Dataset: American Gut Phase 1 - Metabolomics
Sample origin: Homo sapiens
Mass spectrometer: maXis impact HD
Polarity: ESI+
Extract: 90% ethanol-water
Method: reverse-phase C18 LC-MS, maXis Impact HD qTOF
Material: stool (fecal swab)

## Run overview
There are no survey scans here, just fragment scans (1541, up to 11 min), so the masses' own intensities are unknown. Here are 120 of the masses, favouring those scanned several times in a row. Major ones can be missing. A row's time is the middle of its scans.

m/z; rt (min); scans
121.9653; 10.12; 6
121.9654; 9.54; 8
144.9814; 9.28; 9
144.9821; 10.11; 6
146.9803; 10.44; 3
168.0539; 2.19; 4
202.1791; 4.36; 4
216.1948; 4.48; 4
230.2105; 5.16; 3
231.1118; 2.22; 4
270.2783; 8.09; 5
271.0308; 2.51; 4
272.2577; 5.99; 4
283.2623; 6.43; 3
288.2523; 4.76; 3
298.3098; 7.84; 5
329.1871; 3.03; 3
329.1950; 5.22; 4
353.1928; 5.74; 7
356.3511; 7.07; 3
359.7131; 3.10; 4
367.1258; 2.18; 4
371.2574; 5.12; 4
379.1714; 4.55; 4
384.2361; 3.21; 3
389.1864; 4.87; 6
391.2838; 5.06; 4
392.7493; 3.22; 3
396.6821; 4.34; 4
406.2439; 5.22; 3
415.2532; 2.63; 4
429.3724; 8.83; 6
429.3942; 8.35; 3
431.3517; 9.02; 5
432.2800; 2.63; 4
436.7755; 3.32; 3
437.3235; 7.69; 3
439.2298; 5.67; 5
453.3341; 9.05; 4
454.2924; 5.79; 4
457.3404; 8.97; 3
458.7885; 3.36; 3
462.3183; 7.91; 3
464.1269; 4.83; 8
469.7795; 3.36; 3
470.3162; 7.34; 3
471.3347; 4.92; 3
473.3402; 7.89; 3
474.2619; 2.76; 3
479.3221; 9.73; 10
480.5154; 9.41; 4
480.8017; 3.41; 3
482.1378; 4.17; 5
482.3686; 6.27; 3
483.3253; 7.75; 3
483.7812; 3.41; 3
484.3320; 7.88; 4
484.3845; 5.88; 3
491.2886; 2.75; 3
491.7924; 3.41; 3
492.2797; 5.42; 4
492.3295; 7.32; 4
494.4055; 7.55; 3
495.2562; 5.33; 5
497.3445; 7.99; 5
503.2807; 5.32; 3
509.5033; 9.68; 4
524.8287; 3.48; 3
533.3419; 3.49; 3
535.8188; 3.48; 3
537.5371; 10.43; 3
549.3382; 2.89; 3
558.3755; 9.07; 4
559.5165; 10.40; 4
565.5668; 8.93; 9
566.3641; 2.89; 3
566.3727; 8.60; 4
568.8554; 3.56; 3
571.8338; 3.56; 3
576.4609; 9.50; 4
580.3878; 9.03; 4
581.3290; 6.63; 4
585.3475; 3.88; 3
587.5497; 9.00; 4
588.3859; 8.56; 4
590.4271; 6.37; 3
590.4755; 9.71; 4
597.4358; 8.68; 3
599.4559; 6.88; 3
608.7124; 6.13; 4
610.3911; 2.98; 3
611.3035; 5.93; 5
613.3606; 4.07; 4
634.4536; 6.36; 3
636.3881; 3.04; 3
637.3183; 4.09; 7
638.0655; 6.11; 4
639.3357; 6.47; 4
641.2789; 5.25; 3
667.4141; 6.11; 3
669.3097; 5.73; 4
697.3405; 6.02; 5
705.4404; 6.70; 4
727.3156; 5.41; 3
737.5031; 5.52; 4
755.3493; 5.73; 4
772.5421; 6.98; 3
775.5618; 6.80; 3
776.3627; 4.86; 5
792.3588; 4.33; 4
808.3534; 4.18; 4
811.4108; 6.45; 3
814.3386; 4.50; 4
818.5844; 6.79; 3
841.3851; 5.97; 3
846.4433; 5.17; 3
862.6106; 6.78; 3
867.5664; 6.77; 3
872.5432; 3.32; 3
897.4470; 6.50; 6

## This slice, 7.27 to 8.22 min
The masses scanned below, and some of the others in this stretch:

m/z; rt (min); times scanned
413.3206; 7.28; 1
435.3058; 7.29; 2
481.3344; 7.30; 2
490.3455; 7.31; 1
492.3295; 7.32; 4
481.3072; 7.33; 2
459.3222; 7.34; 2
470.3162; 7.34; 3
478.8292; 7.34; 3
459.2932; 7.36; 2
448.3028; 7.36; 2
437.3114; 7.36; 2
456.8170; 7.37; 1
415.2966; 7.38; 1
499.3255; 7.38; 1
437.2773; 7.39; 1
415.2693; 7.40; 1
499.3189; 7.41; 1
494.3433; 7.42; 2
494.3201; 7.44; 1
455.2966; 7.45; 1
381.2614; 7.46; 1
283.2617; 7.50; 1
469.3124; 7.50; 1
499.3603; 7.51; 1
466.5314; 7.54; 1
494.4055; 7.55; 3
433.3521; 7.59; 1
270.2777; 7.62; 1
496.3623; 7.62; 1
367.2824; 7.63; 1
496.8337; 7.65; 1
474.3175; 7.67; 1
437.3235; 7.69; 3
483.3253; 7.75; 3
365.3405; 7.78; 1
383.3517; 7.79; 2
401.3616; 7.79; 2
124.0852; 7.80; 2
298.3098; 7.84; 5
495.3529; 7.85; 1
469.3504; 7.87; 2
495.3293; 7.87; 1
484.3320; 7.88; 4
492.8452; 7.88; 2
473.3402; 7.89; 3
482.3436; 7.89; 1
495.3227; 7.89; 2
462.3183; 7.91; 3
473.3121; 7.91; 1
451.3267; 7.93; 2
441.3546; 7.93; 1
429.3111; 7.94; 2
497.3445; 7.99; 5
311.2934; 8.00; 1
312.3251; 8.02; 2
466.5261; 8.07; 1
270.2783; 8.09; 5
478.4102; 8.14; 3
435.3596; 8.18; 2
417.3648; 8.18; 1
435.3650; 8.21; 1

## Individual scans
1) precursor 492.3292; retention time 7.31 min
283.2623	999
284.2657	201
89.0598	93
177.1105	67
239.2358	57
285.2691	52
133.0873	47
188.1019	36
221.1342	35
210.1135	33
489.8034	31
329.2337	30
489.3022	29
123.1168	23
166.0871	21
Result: Ion formula probably C28H46NO6+. A better scan would help confirm this. Confidence 0.76.
Peak assignments: 239.2358 C16H31O+ | 283.2623 C18H35O2+

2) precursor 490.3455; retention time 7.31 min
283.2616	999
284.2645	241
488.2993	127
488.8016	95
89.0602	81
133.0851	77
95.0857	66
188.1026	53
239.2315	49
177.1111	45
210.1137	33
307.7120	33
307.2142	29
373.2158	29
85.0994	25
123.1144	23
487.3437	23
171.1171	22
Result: Fragments with one fitting formula: 95.0857 C7H11+, 89.0602 C4H9O2+. No confident formula. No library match.

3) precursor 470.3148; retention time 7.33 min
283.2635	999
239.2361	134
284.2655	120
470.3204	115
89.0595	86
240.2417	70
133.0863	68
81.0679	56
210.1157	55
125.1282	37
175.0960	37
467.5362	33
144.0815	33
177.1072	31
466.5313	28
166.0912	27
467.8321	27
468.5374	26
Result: Fragments with one fitting formula: 133.0863 C6H13O3+, 89.0595 C4H9O2+. No confident formula. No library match.

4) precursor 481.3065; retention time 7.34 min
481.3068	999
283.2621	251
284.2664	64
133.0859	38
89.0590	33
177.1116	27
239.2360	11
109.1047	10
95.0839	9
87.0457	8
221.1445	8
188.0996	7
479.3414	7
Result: Fragments with one fitting formula: 133.0859 C6H13O3+, 89.0590 C4H9O2+. No confident formula. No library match.

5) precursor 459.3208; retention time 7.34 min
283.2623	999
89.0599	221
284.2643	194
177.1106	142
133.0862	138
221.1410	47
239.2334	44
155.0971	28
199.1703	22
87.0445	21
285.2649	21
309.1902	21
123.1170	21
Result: Fragments with one fitting formula: 133.0862 C6H13O3+, 89.0599 C4H9O2+. No confident formula. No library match.

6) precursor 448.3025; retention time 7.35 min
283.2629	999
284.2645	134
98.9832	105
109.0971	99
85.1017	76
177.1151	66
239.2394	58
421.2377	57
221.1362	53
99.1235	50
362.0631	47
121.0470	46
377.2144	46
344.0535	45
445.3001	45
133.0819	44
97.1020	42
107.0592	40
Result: Ion formula probably C26H42NO5+. A better scan would help confirm this. Confidence 0.87.
Peak assignments: 85.1017 C6H13+ | 283.2629 C18H35O2+

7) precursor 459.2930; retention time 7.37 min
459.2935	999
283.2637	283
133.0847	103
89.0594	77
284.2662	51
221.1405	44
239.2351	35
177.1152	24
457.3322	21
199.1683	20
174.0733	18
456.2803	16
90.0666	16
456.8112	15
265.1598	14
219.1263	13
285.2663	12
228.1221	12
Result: Ion formula probably C24H43O8+. A better scan would help confirm this. Confidence 0.64.
Peak assignments: 89.0594 C4H9O2+ | 133.0847 C6H13O3+ | 199.1683 C12H23O2+ | 239.2351 C16H31O+ | 283.2637 C18H35O2+ | 459.2935 C24H43O8+ (precursor)

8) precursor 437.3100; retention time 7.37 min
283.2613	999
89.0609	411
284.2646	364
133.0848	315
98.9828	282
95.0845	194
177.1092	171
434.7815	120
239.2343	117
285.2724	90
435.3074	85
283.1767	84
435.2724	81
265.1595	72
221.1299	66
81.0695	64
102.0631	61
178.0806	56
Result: Ion formula probably C22H45O8+. A better scan would help confirm this. Confidence 0.70.
Peak assignments: 81.0695 C6H9+ | 95.0845 C7H11+ | 133.0848 C6H13O3+ | 283.2613 C18H35O2+

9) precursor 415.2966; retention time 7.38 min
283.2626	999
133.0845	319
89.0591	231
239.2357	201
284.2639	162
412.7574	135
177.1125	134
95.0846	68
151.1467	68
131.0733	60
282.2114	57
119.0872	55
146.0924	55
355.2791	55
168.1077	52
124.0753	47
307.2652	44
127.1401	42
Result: Fragments with one fitting formula: 95.0846 C7H11+, 89.0591 C4H9O2+. No confident formula. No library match.

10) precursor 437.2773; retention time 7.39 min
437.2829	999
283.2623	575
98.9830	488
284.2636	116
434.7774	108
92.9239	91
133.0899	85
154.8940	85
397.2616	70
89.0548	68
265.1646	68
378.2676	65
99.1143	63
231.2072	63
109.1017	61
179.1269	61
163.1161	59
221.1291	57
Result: Fragments with one fitting formula: 109.1017 C8H13+. No confident formula. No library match.

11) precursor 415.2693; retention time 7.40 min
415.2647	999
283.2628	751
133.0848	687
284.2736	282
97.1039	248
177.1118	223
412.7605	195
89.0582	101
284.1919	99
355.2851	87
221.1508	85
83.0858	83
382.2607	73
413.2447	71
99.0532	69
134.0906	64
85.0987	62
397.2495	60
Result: Fragments with one fitting formula: 83.0858 C6H11+. No confident formula. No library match.

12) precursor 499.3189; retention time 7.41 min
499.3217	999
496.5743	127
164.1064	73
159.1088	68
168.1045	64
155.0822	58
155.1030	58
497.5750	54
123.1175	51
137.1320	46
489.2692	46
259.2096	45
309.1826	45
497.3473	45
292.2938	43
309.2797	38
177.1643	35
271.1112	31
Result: Fragments with one fitting formula: 137.1320 C10H17+, 123.1175 C9H15+. No confident formula. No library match.

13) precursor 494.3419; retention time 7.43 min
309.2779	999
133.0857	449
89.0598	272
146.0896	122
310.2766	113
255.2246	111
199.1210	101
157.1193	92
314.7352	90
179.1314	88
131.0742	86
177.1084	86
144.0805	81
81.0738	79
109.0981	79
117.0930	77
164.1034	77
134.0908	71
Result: Ion formula probably C26H49NNaO6+. A better scan would help confirm this. Confidence 0.76.
Peak assignments: 144.0805 C10H10N+ | 164.1034 C8H15NNaO+ | 309.2779 C20H37O2+

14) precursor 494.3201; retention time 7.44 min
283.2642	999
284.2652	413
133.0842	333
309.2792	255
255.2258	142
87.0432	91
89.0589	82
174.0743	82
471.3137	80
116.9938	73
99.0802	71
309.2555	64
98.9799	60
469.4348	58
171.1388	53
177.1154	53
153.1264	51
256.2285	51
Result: Fragments with one fitting formula: 89.0589 C4H9O2+, 87.0432 C4H7O2+. No confident formula. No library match.

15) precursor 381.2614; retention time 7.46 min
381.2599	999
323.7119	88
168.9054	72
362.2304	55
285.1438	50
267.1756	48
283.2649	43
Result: Ion formula probably C20H38NaO5+. This ion alone may not settle the call.

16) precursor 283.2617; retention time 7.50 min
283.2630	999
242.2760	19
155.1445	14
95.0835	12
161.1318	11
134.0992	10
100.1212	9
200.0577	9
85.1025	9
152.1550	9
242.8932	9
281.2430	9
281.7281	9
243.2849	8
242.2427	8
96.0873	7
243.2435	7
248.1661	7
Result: Ion formula probably C18H35O2+. A better scan would help confirm this.

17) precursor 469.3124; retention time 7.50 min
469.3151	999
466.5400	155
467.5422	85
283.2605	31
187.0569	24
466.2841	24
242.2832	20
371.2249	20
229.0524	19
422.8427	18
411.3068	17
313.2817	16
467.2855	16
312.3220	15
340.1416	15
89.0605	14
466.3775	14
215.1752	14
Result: Ion formula probably C24H46NaO7+. This ion alone may not settle the call.

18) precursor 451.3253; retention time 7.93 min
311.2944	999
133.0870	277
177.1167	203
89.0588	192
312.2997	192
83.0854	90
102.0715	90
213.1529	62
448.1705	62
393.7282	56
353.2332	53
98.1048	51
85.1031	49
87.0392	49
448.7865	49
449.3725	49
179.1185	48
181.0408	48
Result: Fragments with one fitting formula: 89.0588 C4H9O2+, 83.0854 C6H11+. No confident formula. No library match.

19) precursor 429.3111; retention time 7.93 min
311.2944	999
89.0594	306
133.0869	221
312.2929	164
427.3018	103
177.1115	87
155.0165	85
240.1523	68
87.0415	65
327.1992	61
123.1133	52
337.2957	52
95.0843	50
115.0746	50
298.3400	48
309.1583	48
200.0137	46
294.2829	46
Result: Ion formula probably C26H41N2O3+. A better scan would help confirm this.

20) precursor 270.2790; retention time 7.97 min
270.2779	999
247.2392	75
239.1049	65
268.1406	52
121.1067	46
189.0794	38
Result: Ion formula probably C17H36NO+.

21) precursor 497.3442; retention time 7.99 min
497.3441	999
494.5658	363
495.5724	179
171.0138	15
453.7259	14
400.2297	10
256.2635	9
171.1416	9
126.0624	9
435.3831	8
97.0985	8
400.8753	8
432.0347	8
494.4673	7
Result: Ion formula probably C28H49O7+. A better scan would help confirm this.

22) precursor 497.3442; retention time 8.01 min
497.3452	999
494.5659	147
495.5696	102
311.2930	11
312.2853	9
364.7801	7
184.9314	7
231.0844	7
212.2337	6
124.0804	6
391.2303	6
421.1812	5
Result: Ion formula probably C28H49O7+. A better scan would help confirm this.

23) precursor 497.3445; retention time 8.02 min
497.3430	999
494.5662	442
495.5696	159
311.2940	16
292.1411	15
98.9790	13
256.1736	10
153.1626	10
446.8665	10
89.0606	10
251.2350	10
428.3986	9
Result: Ion formula probably C28H49O7+. A better scan would help confirm this.

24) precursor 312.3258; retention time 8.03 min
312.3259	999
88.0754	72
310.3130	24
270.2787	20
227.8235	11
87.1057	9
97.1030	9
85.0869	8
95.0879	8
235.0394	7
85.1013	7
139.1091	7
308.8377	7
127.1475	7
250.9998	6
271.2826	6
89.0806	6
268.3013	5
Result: C20H42NO+; most likely C20H41NO as [M+H]+. No structure assigned. Confidence 0.72.
Peak assignments: 85.1013 C6H13+ | 88.0754 C4H10NO+ | 127.1475 C9H19+ | 270.2787 C17H36NO+ (C3H6 lost) | 312.3259 C20H42NO+ (precursor)

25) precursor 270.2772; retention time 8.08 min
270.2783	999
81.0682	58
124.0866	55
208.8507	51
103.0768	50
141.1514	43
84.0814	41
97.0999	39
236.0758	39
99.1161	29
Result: Ion formula probably C17H36NO+. A better scan would help confirm this.

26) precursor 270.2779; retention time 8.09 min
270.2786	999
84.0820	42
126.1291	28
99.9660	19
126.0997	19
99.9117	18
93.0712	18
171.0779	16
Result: The ion is C17H36NO+. A better scan would help confirm this.

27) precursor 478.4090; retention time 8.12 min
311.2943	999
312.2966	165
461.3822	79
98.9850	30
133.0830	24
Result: The ion is C26H56NO6+. Some main peaks are unassigned, so the spectrum may be mixed.

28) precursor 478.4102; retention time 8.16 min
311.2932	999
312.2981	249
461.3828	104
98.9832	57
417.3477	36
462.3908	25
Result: The ion is C26H56NO6+. Some main peaks are unassigned, so the spectrum may be mixed.

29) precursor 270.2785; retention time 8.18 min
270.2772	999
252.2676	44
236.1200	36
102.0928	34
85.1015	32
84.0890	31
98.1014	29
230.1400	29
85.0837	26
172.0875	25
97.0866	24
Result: Ion formula probably C17H36NO+.

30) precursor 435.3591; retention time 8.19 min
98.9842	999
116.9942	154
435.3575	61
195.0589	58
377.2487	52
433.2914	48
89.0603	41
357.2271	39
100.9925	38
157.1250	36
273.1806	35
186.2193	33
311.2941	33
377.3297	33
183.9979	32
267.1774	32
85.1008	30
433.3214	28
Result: Tentatively Tris(2-ethylhexyl)phosphate, CCCCC(CC)COP(=O)(OCC(CC)CCCC)OCC(CC)CCCC (C24H51O4P, [M+H]+). Confidence 0.65.
Peak assignments: 98.9842 H4O4P+
Ranked candidates for C24H51O4P [M+H]+: Tris(2-ethylhexyl)phosphate, CCCCC(CC)COP(=O)(OCC(CC)CCCC)OCC(CC)CCCC (0.65) | dodecyl dihexyl phosphate, CCCCCCCCCCCCOP(=O)(OCCCCCC)OCCCCCC (0.05) | not listed (0.30)

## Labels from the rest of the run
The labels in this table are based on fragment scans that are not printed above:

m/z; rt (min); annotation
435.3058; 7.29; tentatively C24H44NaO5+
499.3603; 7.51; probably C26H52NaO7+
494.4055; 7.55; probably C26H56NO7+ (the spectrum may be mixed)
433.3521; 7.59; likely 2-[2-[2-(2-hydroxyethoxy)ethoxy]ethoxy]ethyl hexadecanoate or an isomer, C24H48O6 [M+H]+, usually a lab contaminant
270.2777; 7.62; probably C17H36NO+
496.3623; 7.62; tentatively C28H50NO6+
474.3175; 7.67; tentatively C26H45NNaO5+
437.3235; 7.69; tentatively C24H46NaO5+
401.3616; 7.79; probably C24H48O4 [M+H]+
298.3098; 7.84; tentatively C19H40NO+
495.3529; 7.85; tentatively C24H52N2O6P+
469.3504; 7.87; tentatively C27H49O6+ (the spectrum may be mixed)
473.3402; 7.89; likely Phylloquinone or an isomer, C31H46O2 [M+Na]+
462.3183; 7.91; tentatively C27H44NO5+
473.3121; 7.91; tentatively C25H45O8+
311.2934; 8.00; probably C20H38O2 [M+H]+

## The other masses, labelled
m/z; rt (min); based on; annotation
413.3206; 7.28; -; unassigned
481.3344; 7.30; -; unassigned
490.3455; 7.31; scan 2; unassigned
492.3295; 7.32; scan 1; tentatively C28H46NO6+
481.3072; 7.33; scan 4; unassigned
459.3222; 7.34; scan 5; unassigned
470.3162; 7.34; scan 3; unassigned
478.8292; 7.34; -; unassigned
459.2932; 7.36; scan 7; tentatively C24H43O8+
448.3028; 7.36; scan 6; tentatively C26H42NO5+
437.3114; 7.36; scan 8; tentatively C22H45O8+
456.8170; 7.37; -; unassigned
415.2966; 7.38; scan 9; unassigned
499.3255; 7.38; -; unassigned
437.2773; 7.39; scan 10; unassigned
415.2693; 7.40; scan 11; unassigned
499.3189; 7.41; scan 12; unassigned
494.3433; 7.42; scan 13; tentatively C26H49NNaO6+
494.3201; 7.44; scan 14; unassigned
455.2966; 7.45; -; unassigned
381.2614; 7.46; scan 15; tentatively C20H38NaO5+
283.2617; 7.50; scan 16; tentatively C18H35O2+
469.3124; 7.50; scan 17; tentatively C24H46NaO7+
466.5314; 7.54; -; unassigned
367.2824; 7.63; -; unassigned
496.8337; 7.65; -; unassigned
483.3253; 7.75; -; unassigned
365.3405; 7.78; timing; probably [M+H-2H2O]+ of the molecule that gives 401.3616 (C24H48O4)
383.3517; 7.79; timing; probably [M+H-H2O]+ of the molecule that gives 401.3616 (C24H48O4)
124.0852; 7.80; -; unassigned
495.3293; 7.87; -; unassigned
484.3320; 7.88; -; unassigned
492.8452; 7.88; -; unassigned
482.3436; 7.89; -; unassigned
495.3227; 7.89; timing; probably [M+2Na-H]+ of the molecule that gives 473.3402 (likely Phylloquinone or an isomer)
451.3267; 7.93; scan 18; unassigned
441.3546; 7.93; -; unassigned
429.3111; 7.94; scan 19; tentatively C26H41N2O3+
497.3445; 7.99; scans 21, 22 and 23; tentatively C28H49O7+
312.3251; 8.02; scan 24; probably C20H41NO [M+H]+
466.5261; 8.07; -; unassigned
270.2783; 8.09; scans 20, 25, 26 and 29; tentatively C17H36NO+
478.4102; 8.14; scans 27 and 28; probably C26H56NO6+ (the spectrum may be mixed)
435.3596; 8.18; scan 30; tentatively Tris(2-ethylhexyl)phosphate, C24H51O4P [M+H]+, usually a lab contaminant
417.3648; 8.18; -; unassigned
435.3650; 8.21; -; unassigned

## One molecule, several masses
- At 7.79 min, 3 masses probably come from one molecule, C24H48O4: 401.3616 [M+H]+, 383.3517 [M+H-H2O]+ and 365.3405 [M+H-2H2O]+.
- At 7.89 min, 2 masses probably come from one molecule, likely Phylloquinone or an isomer (C31H46O2): 473.3402 [M+Na]+ and 495.3227 [M+2Na-H]+.